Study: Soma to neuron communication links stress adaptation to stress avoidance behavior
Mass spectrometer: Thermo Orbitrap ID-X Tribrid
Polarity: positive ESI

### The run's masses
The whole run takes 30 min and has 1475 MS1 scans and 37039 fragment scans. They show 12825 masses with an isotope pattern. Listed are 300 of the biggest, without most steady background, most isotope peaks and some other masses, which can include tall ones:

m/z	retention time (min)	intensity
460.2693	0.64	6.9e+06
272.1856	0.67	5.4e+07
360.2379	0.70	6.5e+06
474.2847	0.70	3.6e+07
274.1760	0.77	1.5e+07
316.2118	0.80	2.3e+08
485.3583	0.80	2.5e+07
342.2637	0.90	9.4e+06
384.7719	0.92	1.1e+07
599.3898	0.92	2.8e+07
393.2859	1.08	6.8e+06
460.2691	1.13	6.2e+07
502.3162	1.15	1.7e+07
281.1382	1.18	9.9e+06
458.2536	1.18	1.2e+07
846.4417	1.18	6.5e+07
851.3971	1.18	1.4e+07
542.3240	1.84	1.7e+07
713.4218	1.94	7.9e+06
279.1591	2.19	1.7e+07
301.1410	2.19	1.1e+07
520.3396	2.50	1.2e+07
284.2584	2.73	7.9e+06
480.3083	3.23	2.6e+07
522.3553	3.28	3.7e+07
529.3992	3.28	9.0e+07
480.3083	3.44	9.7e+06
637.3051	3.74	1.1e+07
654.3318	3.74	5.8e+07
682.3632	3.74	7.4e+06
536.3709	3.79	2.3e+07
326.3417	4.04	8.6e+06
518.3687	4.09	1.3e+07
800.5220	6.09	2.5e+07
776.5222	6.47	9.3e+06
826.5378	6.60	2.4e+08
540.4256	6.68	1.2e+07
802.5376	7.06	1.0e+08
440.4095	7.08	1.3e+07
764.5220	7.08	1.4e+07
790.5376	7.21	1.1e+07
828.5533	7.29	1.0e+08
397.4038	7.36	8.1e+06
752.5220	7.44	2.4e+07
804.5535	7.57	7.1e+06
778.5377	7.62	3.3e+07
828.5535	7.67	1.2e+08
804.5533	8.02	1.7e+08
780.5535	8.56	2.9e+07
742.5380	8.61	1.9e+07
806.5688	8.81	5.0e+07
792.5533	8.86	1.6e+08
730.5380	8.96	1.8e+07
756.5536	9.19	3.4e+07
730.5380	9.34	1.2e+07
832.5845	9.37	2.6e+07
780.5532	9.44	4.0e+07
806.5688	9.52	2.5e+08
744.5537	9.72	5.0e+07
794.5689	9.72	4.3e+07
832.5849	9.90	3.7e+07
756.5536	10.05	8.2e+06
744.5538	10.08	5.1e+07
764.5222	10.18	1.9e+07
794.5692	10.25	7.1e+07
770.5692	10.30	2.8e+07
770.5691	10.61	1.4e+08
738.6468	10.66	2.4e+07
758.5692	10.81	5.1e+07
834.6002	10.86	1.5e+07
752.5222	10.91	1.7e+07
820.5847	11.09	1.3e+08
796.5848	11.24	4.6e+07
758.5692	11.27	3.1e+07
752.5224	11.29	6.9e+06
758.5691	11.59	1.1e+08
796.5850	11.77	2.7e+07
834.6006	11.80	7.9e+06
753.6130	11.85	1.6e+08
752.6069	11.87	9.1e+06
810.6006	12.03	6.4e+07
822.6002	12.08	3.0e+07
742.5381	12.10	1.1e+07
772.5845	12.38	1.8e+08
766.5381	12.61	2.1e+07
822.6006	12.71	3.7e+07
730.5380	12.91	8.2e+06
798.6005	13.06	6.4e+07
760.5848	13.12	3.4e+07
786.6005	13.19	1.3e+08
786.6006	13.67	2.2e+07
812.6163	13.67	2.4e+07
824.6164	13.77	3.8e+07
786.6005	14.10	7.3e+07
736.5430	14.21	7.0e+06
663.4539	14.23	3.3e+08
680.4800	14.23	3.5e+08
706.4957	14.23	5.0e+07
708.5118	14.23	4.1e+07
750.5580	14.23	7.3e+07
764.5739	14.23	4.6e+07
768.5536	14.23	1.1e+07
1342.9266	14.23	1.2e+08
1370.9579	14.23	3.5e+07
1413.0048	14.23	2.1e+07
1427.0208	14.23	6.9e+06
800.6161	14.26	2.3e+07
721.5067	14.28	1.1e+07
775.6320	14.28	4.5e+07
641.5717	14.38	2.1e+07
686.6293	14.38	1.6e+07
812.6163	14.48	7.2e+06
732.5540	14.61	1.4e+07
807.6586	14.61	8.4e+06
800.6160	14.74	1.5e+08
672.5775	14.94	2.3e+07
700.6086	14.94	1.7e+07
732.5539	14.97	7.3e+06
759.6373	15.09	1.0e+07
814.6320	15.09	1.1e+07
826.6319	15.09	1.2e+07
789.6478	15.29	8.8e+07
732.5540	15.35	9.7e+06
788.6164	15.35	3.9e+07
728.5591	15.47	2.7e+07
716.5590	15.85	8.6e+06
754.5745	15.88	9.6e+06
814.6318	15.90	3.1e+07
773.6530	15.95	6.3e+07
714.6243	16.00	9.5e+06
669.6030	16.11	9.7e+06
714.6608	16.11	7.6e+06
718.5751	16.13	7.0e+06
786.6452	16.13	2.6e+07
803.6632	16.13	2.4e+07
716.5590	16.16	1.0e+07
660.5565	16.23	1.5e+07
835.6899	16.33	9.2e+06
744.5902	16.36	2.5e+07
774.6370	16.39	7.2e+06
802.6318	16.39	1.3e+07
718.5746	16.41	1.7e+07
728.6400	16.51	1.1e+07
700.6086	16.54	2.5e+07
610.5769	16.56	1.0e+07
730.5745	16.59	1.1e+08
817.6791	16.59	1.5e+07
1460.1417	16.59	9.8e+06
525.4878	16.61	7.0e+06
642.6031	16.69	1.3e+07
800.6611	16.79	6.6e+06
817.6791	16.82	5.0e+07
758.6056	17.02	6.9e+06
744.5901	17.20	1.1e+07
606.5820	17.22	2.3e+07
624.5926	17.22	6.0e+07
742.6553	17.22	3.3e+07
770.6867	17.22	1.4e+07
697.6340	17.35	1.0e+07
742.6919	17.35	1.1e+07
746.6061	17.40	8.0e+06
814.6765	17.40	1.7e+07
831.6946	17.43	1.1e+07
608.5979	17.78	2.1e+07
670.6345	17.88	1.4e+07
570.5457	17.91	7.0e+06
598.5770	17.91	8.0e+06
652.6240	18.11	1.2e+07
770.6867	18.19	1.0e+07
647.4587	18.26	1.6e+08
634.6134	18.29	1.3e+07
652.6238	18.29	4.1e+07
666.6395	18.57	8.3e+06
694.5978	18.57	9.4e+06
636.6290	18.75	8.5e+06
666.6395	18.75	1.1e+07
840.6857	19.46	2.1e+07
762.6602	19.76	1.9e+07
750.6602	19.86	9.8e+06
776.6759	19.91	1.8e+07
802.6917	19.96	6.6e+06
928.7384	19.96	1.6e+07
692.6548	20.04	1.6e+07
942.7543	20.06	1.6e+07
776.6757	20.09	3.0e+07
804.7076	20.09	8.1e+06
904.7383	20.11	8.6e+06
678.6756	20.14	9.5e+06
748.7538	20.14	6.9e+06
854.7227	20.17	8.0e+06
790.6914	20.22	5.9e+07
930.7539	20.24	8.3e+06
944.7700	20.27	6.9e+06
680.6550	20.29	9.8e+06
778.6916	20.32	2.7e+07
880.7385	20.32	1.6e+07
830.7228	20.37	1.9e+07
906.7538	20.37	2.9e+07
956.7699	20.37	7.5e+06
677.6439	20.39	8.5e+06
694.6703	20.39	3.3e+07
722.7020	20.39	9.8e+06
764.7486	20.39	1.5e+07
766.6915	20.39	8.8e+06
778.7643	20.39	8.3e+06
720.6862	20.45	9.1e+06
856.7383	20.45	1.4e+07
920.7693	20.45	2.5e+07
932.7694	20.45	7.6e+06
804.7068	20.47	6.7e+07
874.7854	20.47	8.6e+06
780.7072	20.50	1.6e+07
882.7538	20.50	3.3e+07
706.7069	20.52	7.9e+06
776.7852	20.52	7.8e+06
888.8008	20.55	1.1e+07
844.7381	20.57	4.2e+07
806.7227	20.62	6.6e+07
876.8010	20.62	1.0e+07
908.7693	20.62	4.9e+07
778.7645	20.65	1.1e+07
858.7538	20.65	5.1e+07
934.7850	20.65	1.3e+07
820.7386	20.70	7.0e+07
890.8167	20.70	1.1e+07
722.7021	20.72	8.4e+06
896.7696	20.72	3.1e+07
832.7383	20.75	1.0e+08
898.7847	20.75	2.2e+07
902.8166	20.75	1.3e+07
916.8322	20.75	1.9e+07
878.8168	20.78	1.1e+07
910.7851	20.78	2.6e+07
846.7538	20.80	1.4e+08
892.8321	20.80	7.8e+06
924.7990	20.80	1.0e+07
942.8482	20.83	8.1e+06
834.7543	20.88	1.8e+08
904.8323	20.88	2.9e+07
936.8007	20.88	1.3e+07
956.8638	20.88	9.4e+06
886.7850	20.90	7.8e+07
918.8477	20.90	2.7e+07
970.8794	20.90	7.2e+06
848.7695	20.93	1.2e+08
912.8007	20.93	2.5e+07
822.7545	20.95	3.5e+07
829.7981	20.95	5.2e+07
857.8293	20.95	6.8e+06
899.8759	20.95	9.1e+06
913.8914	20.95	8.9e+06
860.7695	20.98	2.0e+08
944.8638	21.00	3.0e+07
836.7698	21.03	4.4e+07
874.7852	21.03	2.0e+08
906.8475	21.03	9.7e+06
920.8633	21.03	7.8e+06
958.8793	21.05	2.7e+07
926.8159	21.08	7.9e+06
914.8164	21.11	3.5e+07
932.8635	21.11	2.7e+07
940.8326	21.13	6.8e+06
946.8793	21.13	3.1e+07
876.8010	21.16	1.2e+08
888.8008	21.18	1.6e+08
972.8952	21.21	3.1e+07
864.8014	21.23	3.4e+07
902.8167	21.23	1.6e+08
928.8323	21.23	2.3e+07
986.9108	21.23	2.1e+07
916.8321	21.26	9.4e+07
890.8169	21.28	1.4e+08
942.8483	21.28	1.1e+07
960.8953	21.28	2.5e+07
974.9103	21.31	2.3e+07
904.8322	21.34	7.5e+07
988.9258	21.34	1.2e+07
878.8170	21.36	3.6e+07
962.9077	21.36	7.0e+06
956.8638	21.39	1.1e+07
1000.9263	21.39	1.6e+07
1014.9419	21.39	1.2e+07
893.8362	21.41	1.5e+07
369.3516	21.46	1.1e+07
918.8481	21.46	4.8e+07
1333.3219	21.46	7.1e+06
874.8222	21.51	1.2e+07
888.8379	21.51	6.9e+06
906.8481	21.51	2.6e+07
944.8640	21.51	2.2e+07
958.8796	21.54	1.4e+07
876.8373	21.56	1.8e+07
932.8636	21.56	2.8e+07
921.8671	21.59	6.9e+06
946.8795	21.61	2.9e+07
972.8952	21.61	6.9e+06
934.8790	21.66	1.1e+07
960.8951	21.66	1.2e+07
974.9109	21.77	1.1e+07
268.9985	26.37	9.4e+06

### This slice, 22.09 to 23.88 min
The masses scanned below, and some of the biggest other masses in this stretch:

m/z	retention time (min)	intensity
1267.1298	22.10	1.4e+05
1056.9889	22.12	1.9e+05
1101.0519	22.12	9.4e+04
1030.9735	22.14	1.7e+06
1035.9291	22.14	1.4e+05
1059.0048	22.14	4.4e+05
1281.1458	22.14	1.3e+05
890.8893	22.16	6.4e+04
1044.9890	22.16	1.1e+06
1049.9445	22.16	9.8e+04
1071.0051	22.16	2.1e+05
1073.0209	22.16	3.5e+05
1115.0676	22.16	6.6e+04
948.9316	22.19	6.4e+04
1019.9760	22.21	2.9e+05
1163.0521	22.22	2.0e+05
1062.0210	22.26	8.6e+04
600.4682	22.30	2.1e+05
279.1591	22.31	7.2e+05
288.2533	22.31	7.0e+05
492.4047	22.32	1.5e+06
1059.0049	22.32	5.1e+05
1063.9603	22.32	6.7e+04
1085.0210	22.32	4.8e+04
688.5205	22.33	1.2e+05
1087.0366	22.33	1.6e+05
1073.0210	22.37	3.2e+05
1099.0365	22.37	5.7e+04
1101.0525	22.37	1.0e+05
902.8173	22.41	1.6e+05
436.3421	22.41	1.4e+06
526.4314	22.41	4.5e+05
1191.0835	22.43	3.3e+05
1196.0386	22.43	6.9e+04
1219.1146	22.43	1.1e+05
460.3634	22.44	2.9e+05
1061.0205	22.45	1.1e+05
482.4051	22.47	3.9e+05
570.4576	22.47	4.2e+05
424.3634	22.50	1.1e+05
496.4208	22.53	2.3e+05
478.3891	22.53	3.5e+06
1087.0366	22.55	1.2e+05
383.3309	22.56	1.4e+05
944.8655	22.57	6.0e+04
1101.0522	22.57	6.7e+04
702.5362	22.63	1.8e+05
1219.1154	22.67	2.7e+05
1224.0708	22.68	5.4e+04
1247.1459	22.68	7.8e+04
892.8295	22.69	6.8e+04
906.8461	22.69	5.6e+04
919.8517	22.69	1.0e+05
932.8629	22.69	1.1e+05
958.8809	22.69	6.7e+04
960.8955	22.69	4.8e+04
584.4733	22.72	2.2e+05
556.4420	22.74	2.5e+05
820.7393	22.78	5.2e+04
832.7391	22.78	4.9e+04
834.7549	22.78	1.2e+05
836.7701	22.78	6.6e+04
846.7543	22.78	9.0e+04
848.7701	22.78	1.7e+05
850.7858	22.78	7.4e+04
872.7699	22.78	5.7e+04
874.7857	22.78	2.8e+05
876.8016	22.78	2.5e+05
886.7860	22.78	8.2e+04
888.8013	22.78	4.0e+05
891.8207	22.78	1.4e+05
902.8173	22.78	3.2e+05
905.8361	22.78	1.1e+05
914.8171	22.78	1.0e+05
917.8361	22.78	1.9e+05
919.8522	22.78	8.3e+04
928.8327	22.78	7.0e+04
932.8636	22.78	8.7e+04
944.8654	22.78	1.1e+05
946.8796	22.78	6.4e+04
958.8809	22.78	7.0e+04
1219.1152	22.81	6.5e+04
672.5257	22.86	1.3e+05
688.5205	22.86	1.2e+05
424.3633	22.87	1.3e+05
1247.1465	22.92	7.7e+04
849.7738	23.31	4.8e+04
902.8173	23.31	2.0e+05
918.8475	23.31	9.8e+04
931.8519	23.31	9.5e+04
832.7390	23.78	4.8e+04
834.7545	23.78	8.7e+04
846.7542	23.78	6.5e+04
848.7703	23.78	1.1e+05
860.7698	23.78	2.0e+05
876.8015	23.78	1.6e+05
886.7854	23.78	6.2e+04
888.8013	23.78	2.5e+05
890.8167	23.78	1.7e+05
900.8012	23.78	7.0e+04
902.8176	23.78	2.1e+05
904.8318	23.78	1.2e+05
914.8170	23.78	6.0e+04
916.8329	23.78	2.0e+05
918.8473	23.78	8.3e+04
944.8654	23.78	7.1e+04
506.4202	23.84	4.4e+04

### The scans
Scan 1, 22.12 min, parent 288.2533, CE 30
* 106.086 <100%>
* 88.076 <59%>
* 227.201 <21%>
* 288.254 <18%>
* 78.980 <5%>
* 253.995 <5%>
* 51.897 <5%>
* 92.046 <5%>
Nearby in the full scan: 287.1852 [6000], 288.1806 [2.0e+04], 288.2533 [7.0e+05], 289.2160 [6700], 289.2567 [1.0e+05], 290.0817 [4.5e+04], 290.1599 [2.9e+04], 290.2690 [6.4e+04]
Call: Lauryl diethanolamide, CCCCCCCCCCCC(=O)N(CCO)CCO or a close isomer (C16H33NO3, [M+H]+). (p = 0.99).
Possible structures for C16H33NO3 [M+H]+ (probability):
Lauryl diethanolamide, CCCCCCCCCCCC(=O)N(CCO)CCO 0.16
other 0.84
Peak formulas, by exact mass:
88.076 C4H10NO+
106.086 C4H12NO2+
227.201 C14H27O2+
288.254 precursor

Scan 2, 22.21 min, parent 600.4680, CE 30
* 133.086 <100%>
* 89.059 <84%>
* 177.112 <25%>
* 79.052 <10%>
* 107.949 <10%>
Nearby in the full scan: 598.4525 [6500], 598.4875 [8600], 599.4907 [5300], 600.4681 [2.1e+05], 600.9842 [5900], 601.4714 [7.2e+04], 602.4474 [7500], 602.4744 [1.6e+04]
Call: [M+NH4]+ of C30H62O10; probably Polidocanol, CCCCCCCCCCCCOCCOCCOCCOCCOCCOCCOCCOCCOCCO or a near isomer. (p = 0.82).
Peak formulas, by exact mass:
89.059 C4H9O2+
133.086 C6H13O3+
177.112 C8H17O4+

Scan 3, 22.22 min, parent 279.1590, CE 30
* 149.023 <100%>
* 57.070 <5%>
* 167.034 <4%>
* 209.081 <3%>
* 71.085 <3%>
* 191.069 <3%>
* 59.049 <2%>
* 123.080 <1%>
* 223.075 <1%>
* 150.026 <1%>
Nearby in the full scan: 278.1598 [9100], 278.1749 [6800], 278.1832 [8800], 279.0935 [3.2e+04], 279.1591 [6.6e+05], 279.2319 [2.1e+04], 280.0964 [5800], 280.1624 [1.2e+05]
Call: Tentatively MEHP, CCCCC(CC)COC(=O)c1ccccc1C(=O)O (C16H22O4, [M+H]+). (p = 0.66).
Possible structures for C16H22O4 [M+H]+ (probability):
MEHP, CCCCC(CC)COC(=O)c1ccccc1C(=O)O 0.66
Octyl hydrogen phthalate, CCCCCCCCOC(=O)c1ccccc1C(=O)O 0.04
other 0.30
Peak formulas, by exact mass:
57.070 C4H9+
149.023 C8H5O3+

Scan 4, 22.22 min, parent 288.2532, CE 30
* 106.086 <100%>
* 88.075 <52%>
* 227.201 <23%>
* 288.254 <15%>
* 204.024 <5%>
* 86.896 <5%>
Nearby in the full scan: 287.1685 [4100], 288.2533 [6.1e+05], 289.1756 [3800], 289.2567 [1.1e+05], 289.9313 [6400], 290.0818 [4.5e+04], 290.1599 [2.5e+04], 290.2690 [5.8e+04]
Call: Lauryl diethanolamide, CCCCCCCCCCCC(=O)N(CCO)CCO or a close isomer (C16H33NO3, [M+H]+). (p = 0.99).
Possible structures for C16H33NO3 [M+H]+ (probability):
Lauryl diethanolamide, CCCCCCCCCCCC(=O)N(CCO)CCO 0.16
other 0.84
Peak formulas, by exact mass:
88.075 C4H10NO+
106.086 C4H12NO2+
227.201 C14H27O2+
288.254 precursor

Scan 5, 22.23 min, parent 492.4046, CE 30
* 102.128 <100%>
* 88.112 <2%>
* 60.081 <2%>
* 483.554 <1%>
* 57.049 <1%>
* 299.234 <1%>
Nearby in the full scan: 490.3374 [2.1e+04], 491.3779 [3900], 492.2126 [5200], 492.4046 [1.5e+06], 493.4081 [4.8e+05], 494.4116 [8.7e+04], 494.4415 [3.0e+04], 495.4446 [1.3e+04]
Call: Best ion formula, uncertain: C30H54NO4+. (p = 0.65).
Peak formulas, by exact mass:
102.128 C6H16N+

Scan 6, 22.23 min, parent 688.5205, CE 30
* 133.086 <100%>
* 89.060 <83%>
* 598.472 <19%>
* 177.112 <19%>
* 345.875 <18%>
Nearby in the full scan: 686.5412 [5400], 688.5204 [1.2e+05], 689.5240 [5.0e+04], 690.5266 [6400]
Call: [M+NH4]+ of C34H70O12; a weak lead is CCCCCCCCCCCCOCCOCCOCCOCCOCCOCCOCCOCCOCCOCCOCCO or something close to it. (p = 0.68).
Peak formulas, by exact mass:
89.060 C4H9O2+
133.086 C6H13O3+
177.112 C8H17O4+

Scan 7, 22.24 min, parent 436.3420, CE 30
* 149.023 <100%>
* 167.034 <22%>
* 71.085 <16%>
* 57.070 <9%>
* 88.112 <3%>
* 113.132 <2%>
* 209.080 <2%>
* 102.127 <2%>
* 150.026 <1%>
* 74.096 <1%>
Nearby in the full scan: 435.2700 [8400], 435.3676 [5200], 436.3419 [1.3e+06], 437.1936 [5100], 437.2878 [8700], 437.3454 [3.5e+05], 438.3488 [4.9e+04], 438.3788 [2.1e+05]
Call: Ion C26H46NO4+, likely [M+NH4]+ of C26H42O4; structure open. (p = 0.93).
Possible structures for C26H42O4 [M+NH4]+ (probability):
Dinonyl phthalate, CCCCCCCCCOC(=O)c1ccccc1C(=O)OCCCCCCCCC 0.11
Octyl decyl phthalate, CCCCCCCCCCOC(=O)c1ccccc1C(=O)OCCCCCCCC 0.05
1-O-heptyl 2-O-undecyl benzene-1,2-dicarboxylate, CCCCCCCCCCCOC(=O)c1ccccc1C(=O)OCCCCCCC 0.04
bis(2-ethylheptyl) benzene-1,2-dicarboxylate, CCCCCC(CC)COC(=O)c1ccccc1C(=O)OCC(CC)CCCCC 0.03
other 0.77
Peak formulas, by exact mass:
57.070 C4H9+
71.085 C5H11+
149.023 C8H5O3+
167.034 C8H7O4+

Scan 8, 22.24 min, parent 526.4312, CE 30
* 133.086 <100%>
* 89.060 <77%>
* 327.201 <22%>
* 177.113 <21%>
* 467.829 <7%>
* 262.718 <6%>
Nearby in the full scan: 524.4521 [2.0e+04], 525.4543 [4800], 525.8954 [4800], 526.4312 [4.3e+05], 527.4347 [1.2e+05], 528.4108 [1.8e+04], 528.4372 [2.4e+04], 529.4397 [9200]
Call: Ion C27H60NO8+, likely [M+NH4]+ of C27H56O8; structure open. (p = 0.98).
Possible structures for C27H56O8 [M+NH4]+ (probability):
CCCCCCCCCCCCCOCCOCCOCCOCCOCCOCCOCCO 0.19
CCCCCCCCCCCC(C)OCCOCCOCCOCCOCCOCCOCCO (in silico) 0.10
other 0.71
Peak formulas, by exact mass:
327.201 C14H31O8+

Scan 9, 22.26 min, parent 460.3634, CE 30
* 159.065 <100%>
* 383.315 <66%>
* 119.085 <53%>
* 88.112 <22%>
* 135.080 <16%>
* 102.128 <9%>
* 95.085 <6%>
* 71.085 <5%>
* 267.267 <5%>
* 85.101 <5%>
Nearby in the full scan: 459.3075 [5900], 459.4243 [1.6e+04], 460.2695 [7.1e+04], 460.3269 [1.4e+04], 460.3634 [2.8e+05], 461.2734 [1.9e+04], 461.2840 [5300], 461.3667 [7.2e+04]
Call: The ion is C25H50NO6+. (p = 0.99). Class: Glycerolipids.
Peak formulas, by exact mass:
71.085 C5H11+
85.101 C6H13+
95.085 C7H11+
119.085 C9H11+
135.080 C9H11O+
159.065 C7H11O4+
267.267 C18H35O+
383.315 C23H43O4+

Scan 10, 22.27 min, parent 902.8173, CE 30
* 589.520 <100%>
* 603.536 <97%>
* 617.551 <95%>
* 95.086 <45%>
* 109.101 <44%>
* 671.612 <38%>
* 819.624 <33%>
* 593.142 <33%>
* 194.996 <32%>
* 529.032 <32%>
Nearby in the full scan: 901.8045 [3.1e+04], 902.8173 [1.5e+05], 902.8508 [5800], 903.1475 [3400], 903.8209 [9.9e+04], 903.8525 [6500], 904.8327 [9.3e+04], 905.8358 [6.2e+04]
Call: Lipid: TG 54:3 (C57H104O6, [M+NH4]+). Only the total of carbons and double bonds is known.
Peak formulas, by exact mass:
95.086 C7H11+
109.101 C8H13+
589.520 C38H69O4+
617.551 C40H73O4+

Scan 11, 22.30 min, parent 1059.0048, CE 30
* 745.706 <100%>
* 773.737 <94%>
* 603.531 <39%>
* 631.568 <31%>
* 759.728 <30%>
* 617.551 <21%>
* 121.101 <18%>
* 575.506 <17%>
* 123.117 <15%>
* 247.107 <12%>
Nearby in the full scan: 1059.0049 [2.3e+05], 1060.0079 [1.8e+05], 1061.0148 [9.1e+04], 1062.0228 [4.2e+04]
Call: Best ion formula, uncertain: C68H132NO6+.
Peak formulas, by exact mass:
121.101 C9H13+
123.117 C9H15+
617.551 C40H73O4+
745.706 C49H93O4+
773.737 C51H97O4+

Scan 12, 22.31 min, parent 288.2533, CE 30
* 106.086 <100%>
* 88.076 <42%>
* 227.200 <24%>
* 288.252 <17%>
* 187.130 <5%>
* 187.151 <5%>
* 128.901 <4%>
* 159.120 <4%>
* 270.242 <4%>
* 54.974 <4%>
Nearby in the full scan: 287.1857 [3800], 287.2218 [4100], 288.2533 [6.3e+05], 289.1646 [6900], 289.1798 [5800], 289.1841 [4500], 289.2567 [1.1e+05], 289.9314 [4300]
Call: Lauryl diethanolamide, CCCCCCCCCCCC(=O)N(CCO)CCO or a close isomer (C16H33NO3, [M+H]+). (p = 0.98).
Possible structures for C16H33NO3 [M+H]+ (probability):
Lauryl diethanolamide, CCCCCCCCCCCC(=O)N(CCO)CCO 0.16
other 0.84
Peak formulas, by exact mass:
88.076 C4H10NO+
106.086 C4H12NO2+
227.200 C14H27O2+
270.242 C16H32NO2+
288.252 precursor

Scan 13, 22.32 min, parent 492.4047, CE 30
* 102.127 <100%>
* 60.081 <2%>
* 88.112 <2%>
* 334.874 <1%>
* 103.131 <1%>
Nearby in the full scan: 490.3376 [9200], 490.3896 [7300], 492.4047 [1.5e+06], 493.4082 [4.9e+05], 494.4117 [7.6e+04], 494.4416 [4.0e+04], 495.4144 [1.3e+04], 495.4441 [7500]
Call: Best ion formula, uncertain: C30H54NO4+. (p = 0.72).
Peak formulas, by exact mass:
102.127 C6H16N+

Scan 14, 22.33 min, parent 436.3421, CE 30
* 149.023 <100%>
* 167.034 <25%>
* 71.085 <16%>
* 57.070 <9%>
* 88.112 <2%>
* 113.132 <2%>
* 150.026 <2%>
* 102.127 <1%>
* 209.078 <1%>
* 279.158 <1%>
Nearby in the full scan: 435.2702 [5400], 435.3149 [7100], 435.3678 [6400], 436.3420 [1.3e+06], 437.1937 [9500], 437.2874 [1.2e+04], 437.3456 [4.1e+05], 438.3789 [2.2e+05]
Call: Ion C26H46NO4+, likely [M+NH4]+ of C26H42O4; structure open. (p = 0.96).
Peak formulas, by exact mass:
57.070 C4H9+
71.085 C5H11+
149.023 C8H5O3+
167.034 C8H7O4+

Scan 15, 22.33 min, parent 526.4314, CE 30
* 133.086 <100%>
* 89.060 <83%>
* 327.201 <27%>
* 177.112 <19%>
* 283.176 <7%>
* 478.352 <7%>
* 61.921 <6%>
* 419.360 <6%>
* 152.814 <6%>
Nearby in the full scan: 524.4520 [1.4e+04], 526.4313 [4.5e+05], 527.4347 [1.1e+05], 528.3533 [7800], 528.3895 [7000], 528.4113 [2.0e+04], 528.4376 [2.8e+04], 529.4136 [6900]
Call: Ion C27H60NO8+, likely [M+NH4]+ of C27H56O8; structure open. (p = 0.98). Class: Organooxygen compounds.
Possible structures for C27H56O8 [M+NH4]+ (probability):
CCCCCCCCCCCCCOCCOCCOCCOCCOCCOCCOCCO 0.19
CCCCCCCCCCCC(C)OCCOCCOCCOCCOCCOCCOCCO (in silico) 0.10
other 0.71
Peak formulas, by exact mass:
327.201 C14H31O8+

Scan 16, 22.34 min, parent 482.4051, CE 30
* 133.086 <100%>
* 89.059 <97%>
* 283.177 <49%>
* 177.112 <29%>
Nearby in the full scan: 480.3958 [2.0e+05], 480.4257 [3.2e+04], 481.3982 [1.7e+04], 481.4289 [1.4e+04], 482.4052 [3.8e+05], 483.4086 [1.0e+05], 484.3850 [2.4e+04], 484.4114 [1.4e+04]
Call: Ion C25H56NO7+, likely [M+NH4]+ of C25H52O7; structure open. (p = 0.93). Class: Organooxygen compounds.
Possible structures for C25H52O7 [M+NH4]+ (probability):
CCCCCCCCCCCCCOCCOCCOCCOCCOCCOCCO 0.28
CCCCCCCCCCCC(C)OCCOCCOCCOCCOCCOCCO (in silico) 0.06
other 0.66

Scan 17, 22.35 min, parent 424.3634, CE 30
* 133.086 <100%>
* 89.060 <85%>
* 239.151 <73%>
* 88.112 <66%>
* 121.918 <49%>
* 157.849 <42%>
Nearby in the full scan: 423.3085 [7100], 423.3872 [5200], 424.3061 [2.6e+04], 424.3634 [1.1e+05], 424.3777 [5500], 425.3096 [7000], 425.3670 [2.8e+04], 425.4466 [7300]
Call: The ion is C22H50NO6+. (p = 0.98)

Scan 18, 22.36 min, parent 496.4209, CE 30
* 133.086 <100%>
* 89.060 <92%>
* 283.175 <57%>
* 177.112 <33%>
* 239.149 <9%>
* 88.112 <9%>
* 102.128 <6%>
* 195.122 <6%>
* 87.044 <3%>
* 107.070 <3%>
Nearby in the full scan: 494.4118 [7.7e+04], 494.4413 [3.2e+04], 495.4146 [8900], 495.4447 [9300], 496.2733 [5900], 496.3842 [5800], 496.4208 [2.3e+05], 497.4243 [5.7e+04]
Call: Ion C26H58NO7+, likely [M+NH4]+ of C26H54O7; structure open. (p = 0.91). Class: Organooxygen compounds.
Peak formulas, by exact mass:
195.122 C8H19O5+
239.149 C10H23O6+
283.175 C12H27O7+

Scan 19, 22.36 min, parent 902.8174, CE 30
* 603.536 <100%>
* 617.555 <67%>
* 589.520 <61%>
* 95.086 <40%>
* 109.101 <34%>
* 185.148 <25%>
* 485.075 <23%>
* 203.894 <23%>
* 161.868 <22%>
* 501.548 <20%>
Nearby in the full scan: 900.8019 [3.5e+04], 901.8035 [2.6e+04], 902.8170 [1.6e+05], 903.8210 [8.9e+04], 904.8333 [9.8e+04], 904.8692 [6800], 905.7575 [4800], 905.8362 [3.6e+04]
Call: triacylglycerol; TG 54:3; C57H104O6; [M+NH4]+.
Peak formulas, by exact mass:
95.086 C7H11+
109.101 C8H13+

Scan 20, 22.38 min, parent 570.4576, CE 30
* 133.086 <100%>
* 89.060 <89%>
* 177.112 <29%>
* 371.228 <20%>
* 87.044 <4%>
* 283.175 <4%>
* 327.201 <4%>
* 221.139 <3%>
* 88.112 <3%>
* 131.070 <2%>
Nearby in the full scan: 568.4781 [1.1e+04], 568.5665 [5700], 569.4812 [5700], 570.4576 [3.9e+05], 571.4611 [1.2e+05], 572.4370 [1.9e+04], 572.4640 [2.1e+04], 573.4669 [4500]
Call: Ion C29H64NO9+, likely [M+NH4]+ of C29H60O9; structure open. (p = 0.96).
Possible structures for C29H60O9 [M+NH4]+ (probability):
CCCCCCCCCCCC(C)OCCOCCOCCOCCOCCOCCOCCOCCO 0.26
CCCCCCCCCCCCCOCCOCCOCCOCCOCCOCCOCCOCCO 0.14
CCCCCCCCCCC(CC)OCCOCCOCCOCCOCCOCCOCCOCCO (in silico) 0.04
CCCCCCC(CCCCCC)OCCOCCOCCOCCOCCOCCOCCOCCO (in silico) 0.03
other 0.53
Peak formulas, by exact mass:
87.044 C4H7O2+
89.060 C4H9O2+
133.086 C6H13O3+
177.112 C8H17O4+
371.228 C16H35O9+

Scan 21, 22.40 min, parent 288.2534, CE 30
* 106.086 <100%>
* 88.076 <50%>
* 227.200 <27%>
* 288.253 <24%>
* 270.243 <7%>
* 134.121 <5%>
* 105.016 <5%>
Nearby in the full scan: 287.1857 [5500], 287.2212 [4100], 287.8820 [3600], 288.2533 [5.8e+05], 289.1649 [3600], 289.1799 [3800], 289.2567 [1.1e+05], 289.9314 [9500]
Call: Lauryl diethanolamide, CCCCCCCCCCCC(=O)N(CCO)CCO or a close isomer (C16H33NO3, [M+H]+). (p = 0.99).
Possible structures for C16H33NO3 [M+H]+ (probability):
Lauryl diethanolamide, CCCCCCCCCCCC(=O)N(CCO)CCO 0.16
other 0.84
Peak formulas, by exact mass:
88.076 C4H10NO+
106.086 C4H12NO2+
227.200 C14H27O2+
288.253 precursor

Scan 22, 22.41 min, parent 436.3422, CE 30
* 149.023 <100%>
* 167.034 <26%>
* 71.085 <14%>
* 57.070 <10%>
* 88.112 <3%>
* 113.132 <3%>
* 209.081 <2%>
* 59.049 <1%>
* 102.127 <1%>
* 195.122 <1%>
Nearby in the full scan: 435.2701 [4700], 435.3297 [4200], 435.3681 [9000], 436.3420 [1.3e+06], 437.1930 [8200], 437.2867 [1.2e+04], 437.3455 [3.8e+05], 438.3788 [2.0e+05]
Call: Ion C26H46NO4+, likely [M+NH4]+ of C26H42O4; structure open. (p = 0.96). Class: Benzene and substituted derivatives.
Peak formulas, by exact mass:
57.070 C4H9+
71.085 C5H11+
149.023 C8H5O3+
167.034 C8H7O4+

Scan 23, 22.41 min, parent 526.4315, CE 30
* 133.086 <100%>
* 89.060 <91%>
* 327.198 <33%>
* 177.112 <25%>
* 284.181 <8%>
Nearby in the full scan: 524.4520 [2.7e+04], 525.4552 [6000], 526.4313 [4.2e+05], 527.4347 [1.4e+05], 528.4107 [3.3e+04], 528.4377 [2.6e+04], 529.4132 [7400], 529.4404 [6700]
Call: Ion C27H60NO8+, likely [M+NH4]+ of C27H56O8; structure open. (p = 0.98).
Possible structures for C27H56O8 [M+NH4]+ (probability):
CCCCCCCCCCCCCOCCOCCOCCOCCOCCOCCOCCO 0.19
CCCCCCCCCCCC(C)OCCOCCOCCOCCOCCOCCOCCO (in silico) 0.10
other 0.71

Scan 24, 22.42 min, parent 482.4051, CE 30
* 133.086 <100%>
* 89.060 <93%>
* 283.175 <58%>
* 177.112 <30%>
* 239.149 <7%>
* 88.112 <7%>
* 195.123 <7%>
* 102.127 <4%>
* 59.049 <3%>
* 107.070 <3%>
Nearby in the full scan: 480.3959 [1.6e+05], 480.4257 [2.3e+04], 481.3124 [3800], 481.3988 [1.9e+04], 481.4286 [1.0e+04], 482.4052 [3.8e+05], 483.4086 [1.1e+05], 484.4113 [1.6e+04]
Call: Ion C25H56NO7+, likely [M+NH4]+ of C25H52O7; structure open. (p = 0.93).
Possible structures for C25H52O7 [M+NH4]+ (probability):
CCCCCCCCCCCCCOCCOCCOCCOCCOCCOCCO 0.28
CCCCCCCCCCCC(C)OCCOCCOCCOCCOCCOCCO (in silico) 0.06
other 0.66
Peak formulas, by exact mass:
195.123 C8H19O5+
239.149 C10H23O6+
283.175 C12H27O7+

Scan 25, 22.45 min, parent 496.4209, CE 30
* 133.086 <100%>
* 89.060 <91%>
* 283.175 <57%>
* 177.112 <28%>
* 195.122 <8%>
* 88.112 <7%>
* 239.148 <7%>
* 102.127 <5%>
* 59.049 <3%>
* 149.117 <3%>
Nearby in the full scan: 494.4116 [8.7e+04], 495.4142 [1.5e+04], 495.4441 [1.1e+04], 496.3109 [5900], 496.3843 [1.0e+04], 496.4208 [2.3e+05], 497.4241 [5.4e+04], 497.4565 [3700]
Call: Ion C26H58NO7+, likely [M+NH4]+ of C26H54O7; structure open. (p = 0.91).
Peak formulas, by exact mass:
195.122 C8H19O5+
239.148 C10H23O6+
283.175 C12H27O7+

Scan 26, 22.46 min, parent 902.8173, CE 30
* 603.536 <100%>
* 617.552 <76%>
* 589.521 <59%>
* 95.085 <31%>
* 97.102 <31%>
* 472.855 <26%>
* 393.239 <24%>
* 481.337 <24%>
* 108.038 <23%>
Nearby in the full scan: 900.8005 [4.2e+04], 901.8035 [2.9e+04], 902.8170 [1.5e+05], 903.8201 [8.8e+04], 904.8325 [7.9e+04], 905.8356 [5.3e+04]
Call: triacylglycerol; TG 54:3; C57H104O6; [M+NH4]+.
Peak formulas, by exact mass:
95.085 C7H11+
97.102 C7H13+

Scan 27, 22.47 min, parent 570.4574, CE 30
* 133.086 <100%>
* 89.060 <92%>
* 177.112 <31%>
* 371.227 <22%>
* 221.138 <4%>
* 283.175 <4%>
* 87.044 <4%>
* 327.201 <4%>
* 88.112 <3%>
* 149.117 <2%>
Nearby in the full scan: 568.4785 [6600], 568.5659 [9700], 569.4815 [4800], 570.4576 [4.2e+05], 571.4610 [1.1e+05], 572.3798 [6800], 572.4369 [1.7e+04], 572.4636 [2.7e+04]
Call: Ion C29H64NO9+, likely [M+NH4]+ of C29H60O9; structure open. (p = 0.96).
Possible structures for C29H60O9 [M+NH4]+ (probability):
CCCCCCCCCCCC(C)OCCOCCOCCOCCOCCOCCOCCOCCO 0.26
CCCCCCCCCCCCCOCCOCCOCCOCCOCCOCCOCCOCCO 0.14
CCCCCCCCCCC(CC)OCCOCCOCCOCCOCCOCCOCCOCCO (in silico) 0.04
CCCCCCC(CCCCCC)OCCOCCOCCOCCOCCOCCOCCOCCO (in silico) 0.03
other 0.53
Peak formulas, by exact mass:
89.060 C4H9O2+
133.086 C6H13O3+
177.112 C8H17O4+
221.138 C10H21O5+
283.175 C12H27O7+
371.227 C16H35O9+

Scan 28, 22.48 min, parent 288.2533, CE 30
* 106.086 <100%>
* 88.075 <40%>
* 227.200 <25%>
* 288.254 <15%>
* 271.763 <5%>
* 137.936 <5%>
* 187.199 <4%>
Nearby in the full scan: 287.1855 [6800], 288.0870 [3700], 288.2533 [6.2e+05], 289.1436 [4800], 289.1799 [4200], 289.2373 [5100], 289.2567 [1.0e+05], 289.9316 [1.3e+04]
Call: Lauryl diethanolamide, CCCCCCCCCCCC(=O)N(CCO)CCO or a close isomer (C16H33NO3, [M+H]+). (p = 0.99).
Possible structures for C16H33NO3 [M+H]+ (probability):
Lauryl diethanolamide, CCCCCCCCCCCC(=O)N(CCO)CCO 0.16
other 0.84
Peak formulas, by exact mass:
88.075 C4H10NO+
106.086 C4H12NO2+
227.200 C14H27O2+
288.254 precursor

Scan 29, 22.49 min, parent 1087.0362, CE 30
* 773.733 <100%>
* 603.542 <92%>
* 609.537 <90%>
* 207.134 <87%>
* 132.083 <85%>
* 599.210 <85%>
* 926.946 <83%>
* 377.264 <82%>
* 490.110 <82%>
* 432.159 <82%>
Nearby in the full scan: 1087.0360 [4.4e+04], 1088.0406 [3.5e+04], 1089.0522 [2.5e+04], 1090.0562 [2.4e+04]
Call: Best ion formula, uncertain: C70H136NO6+. Much of the strong signal is not assigned to this ion.

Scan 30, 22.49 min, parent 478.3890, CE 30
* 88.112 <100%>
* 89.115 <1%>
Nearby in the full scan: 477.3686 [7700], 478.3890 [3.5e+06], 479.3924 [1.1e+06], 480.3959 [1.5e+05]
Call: The ion is C29H52NO4+. (p = 0.91). Class: Steroids and steroid derivatives. A better scan would help confirm this.
Peak formulas, by exact mass:
88.112 C5H14N+

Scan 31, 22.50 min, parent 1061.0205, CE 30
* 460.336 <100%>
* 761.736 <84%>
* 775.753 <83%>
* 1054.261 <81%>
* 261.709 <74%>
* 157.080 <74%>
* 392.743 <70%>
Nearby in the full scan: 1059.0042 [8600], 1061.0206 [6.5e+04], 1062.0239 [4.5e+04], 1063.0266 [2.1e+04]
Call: Best ion formula, uncertain: C68H134NO6+. Much of the strong signal is not assigned to this ion.

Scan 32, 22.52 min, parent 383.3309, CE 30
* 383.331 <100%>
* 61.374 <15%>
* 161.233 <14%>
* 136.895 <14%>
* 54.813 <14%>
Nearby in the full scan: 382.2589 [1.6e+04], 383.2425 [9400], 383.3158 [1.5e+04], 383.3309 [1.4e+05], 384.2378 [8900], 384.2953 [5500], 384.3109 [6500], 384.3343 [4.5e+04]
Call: Best ion formula, uncertain: C27H43O+. A better scan would help confirm this.

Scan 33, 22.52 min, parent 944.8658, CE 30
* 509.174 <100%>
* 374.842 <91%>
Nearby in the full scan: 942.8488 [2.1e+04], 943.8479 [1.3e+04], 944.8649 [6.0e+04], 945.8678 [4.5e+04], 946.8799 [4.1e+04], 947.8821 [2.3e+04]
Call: The ion is C60H114NO6+. A better scan would help confirm this.

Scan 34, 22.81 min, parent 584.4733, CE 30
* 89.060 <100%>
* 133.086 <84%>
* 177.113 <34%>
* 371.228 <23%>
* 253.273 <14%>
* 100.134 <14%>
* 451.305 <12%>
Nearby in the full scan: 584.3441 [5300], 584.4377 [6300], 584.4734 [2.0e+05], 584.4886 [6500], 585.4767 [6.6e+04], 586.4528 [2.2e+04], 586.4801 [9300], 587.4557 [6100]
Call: [M+NH4]+ of C30H62O9; a weak lead is CCCCCCCCCCCCCCOCCOCCOCCOCCOCCOCCOCCOCCO or something close to it. (p = 0.60).
Peak formulas, by exact mass:
89.060 C4H9O2+
133.086 C6H13O3+
177.113 C8H17O4+
371.228 C16H35O9+

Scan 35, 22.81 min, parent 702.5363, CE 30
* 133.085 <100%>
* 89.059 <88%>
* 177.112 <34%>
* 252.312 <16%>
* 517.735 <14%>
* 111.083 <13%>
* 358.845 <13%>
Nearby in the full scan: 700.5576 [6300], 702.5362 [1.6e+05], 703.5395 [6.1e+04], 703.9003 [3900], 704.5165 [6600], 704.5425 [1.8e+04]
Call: Ion C35H76NO12+, likely [M+NH4]+ of C35H72O12; structure open. (p = 0.82). Class: Organooxygen compounds.
Possible structures for C35H72O12 [M+NH4]+ (probability):
CCCCCCCCCCCCCOCCOCCOCCOCCOCCOCCOCCOCCOCCOCCOCCO 0.46
CC(C)CCCCCCCCCCOCCOCCOCCOCCOCCOCCOCCOCCOCCOCCOCCO 0.04
other 0.50
Peak formulas, by exact mass:
89.059 C4H9O2+
133.085 C6H13O3+
177.112 C8H17O4+

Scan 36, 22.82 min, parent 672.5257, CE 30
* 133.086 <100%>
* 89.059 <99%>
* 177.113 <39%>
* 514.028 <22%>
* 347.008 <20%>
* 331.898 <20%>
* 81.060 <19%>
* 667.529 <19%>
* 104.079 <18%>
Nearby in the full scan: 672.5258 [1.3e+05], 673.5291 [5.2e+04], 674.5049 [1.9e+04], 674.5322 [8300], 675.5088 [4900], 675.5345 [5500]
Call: [M+NH4]+ of C34H70O11; a weak lead is CCCCCCCCCCCCCCOCCOCCOCCOCCOCCOCCOCCOCCOCCOCCO or something close to it. A better scan would help confirm this. (p = 0.50).
Possible structures for C34H70O11 [M+NH4]+ (probability):
CCCCCCCCCCCCCCOCCOCCOCCOCCOCCOCCOCCOCCOCCOCCO 0.20
CCCCCCCOCCOCCOCCOCCOCCOCCOCCOCCOCCOCCOCCCCCCC 0.03
other 0.77
Peak formulas, by exact mass:
89.059 C4H9O2+
133.086 C6H13O3+
177.113 C8H17O4+

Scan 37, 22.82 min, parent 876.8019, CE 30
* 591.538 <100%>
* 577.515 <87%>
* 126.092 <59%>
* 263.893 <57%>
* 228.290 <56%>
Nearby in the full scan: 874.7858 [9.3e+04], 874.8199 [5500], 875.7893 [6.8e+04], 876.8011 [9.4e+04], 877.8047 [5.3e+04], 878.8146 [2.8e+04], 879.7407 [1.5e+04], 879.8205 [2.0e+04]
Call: Best ion formula, uncertain: C55H106NO6+.

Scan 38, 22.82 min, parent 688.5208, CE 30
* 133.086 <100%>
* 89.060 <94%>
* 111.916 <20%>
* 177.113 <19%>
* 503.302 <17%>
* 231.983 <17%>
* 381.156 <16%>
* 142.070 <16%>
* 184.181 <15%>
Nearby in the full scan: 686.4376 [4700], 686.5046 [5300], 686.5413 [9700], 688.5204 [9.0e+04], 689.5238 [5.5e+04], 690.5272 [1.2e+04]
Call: [M+NH4]+ of C34H70O12; a weak lead is CCCCCCCCCCCCOCCOCCOCCOCCOCCOCCOCCOCCOCCOCCOCCO or something close to it. A better scan would help confirm this. (p = 0.50).
Possible structures for C34H70O12 [M+NH4]+ (probability):
CCCCCCCCCCCCOCCOCCOCCOCCOCCOCCOCCOCCOCCOCCOCCO 0.20
CCCCCCCOCCOCCOCCOCCOCCOCCOCCOCCOCCOCCOCCOCCCCC 0.03
CCCCCCOCCOCCOCCOCCOCCOCCOCCOCCOCCOCCOCCOCCCCCC 0.03
other 0.74
Peak formulas, by exact mass:
89.060 C4H9O2+
133.086 C6H13O3+
177.113 C8H17O4+

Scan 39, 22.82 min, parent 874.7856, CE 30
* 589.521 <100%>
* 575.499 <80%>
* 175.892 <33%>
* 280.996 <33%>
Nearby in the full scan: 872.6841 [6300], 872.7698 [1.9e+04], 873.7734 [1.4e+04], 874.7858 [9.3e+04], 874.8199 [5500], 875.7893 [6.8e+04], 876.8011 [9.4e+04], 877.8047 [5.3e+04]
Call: The ion is C55H104NO6+.

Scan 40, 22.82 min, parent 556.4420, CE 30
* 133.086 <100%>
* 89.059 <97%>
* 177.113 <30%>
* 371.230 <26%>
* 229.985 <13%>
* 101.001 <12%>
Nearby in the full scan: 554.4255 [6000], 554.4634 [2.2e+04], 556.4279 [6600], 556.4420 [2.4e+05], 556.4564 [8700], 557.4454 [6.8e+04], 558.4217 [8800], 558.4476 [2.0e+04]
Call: [M+NH4]+ of C28H58O9; probably Octaethylene glycol monododecyl ether, CCCCCCCCCCCCOCCOCCOCCOCCOCCOCCOCCOCCO or a near isomer. (p = 0.75).
Peak formulas, by exact mass:
89.059 C4H9O2+
133.086 C6H13O3+
177.113 C8H17O4+

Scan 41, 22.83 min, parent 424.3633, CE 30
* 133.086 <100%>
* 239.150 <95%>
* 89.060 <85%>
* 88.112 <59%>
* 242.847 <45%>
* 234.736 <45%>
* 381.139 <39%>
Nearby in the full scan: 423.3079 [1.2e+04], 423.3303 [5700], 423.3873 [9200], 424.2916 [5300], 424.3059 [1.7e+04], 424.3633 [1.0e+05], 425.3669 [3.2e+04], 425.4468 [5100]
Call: The ion is C22H50NO6+. A better scan would help confirm this. (p = 0.90)

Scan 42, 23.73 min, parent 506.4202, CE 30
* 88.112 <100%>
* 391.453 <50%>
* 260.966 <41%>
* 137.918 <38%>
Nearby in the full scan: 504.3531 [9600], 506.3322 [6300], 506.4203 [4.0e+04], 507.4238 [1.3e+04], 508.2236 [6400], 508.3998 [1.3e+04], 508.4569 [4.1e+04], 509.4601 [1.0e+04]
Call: Best ion formula, uncertain: C31H56NO4+. Much of the strong signal is not assigned to this ion.

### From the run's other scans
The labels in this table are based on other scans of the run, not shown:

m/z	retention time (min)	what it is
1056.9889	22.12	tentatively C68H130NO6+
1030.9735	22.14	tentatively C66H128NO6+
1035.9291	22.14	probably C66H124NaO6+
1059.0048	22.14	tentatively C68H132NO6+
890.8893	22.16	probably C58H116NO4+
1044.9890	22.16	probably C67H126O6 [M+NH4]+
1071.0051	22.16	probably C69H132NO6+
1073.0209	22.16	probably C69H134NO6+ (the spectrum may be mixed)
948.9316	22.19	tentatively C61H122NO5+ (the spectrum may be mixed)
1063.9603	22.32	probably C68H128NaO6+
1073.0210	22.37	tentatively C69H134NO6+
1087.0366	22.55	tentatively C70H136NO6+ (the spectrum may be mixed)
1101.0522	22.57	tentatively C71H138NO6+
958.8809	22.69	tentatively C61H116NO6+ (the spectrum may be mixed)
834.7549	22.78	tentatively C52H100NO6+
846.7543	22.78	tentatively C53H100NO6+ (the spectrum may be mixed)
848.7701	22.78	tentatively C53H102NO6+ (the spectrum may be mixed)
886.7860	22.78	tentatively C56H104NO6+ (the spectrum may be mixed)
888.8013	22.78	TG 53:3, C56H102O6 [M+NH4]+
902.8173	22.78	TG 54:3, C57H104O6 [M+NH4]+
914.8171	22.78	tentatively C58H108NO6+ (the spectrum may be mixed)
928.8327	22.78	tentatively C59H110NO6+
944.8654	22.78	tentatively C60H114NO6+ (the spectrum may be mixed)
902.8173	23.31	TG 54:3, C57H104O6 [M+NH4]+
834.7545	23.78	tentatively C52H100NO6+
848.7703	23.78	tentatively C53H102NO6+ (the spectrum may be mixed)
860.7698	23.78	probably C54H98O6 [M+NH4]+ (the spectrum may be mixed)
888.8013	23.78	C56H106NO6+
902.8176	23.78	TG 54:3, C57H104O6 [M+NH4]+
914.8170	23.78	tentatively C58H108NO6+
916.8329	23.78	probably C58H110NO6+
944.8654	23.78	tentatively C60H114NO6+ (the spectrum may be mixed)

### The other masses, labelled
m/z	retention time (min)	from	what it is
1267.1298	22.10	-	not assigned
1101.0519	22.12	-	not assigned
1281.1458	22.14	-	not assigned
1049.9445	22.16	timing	probably [M+Na]+ of the molecule that gives 1044.9890 (C67H126O6)
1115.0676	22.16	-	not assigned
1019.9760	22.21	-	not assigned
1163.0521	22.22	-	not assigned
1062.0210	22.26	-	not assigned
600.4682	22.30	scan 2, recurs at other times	likely Polidocanol or an isomer, C30H62O10 [M+NH4]+, usually a lab contaminant (perhaps background, or a peak's tail)
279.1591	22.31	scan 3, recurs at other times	tentatively MEHP, C16H22O4 [M+H]+, usually a lab contaminant (perhaps background, or a peak's tail)
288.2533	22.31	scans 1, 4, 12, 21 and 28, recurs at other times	Lauryl diethanolamide or an isomer, C16H33NO3 [M+H]+, usually a lab contaminant (perhaps background, or a peak's tail)
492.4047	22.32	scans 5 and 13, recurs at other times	tentatively C30H54NO4+ (perhaps background, or a peak's tail)
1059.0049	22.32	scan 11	tentatively C68H132NO6+
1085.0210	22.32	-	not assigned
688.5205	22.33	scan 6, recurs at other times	tentatively CCCCCCCCCCCCOCCOCCOCCOCCOCCOCCOCCOCCOCCOCCOCCO or an isomer, C34H70O12 [M+NH4]+, usually a lab contaminant (perhaps background, or a peak's tail)
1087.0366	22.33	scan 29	tentatively C70H136NO6+ (the spectrum may be mixed)
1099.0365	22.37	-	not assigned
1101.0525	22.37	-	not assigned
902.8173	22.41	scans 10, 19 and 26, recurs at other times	TG 54:3, C57H104O6 [M+NH4]+ (perhaps background, or a peak's tail)
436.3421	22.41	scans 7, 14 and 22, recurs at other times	probably C26H42O4 [M+NH4]+ (perhaps background, or a peak's tail)
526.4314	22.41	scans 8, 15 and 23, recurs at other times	probably C27H56O8 [M+NH4]+ (perhaps background, or a peak's tail)
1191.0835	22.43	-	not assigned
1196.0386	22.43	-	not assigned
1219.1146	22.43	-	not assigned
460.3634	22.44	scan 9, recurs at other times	C25H50NO6+ (perhaps background, or a peak's tail)
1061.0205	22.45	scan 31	tentatively C68H134NO6+ (the spectrum may be mixed)
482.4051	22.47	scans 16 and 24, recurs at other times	probably C25H52O7 [M+NH4]+ (perhaps background, or a peak's tail)
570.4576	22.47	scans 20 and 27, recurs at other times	probably C29H60O9 [M+NH4]+ (perhaps background, or a peak's tail)
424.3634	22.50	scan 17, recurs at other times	C22H50NO6+ (perhaps background, or a peak's tail)
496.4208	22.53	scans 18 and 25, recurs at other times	probably C26H54O7 [M+NH4]+ (perhaps background, or a peak's tail)
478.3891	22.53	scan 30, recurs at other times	probably C29H52NO4+ (perhaps background, or a peak's tail)
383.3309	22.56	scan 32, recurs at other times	tentatively C27H43O+ (perhaps background, or a peak's tail)
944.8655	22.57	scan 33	probably C60H114NO6+
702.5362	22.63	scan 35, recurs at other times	probably C35H72O12 [M+NH4]+ (perhaps background, or a peak's tail)
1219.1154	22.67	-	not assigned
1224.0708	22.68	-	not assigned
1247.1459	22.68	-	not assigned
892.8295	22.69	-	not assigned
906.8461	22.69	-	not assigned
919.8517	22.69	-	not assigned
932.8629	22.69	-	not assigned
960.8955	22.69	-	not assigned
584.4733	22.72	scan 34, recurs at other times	tentatively CCCCCCCCCCCCCCOCCOCCOCCOCCOCCOCCOCCOCCO or an isomer, C30H62O9 [M+NH4]+, usually a lab contaminant (perhaps background, or a peak's tail)
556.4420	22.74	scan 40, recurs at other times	likely Octaethylene glycol monododecyl ether or an isomer, C28H58O9 [M+NH4]+, usually a lab contaminant (perhaps background, or a peak's tail)
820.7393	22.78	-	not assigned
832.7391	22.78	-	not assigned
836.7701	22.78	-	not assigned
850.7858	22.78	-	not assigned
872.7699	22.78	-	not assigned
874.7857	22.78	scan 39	probably C55H104NO6+
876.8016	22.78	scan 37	tentatively C55H106NO6+
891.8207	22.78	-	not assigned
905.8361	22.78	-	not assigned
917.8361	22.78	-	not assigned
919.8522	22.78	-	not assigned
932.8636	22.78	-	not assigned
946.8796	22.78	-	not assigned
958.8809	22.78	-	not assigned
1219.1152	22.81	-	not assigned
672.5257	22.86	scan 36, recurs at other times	tentatively CCCCCCCCCCCCCCOCCOCCOCCOCCOCCOCCOCCOCCOCCOCCO or an isomer, C34H70O11 [M+NH4]+, usually a lab contaminant (perhaps background, or a peak's tail)
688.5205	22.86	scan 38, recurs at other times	tentatively CCCCCCCCCCCCOCCOCCOCCOCCOCCOCCOCCOCCOCCOCCOCCO or an isomer, C34H70O12 [M+NH4]+, usually a lab contaminant (perhaps background, or a peak's tail)
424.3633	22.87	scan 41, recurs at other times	probably C22H50NO6+ (perhaps background, or a peak's tail)
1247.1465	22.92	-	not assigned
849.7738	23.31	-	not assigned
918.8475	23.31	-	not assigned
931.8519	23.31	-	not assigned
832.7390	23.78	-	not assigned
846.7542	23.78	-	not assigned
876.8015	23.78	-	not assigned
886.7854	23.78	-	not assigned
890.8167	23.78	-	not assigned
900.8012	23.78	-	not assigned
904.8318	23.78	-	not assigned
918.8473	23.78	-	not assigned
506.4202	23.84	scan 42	tentatively C31H56NO4+ (the spectrum may be mixed)

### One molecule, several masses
- At 22.16 min, 2 masses probably come from one molecule, C67H126O6: 1044.9890 [M+NH4]+ and 1049.9445 [M+Na]+.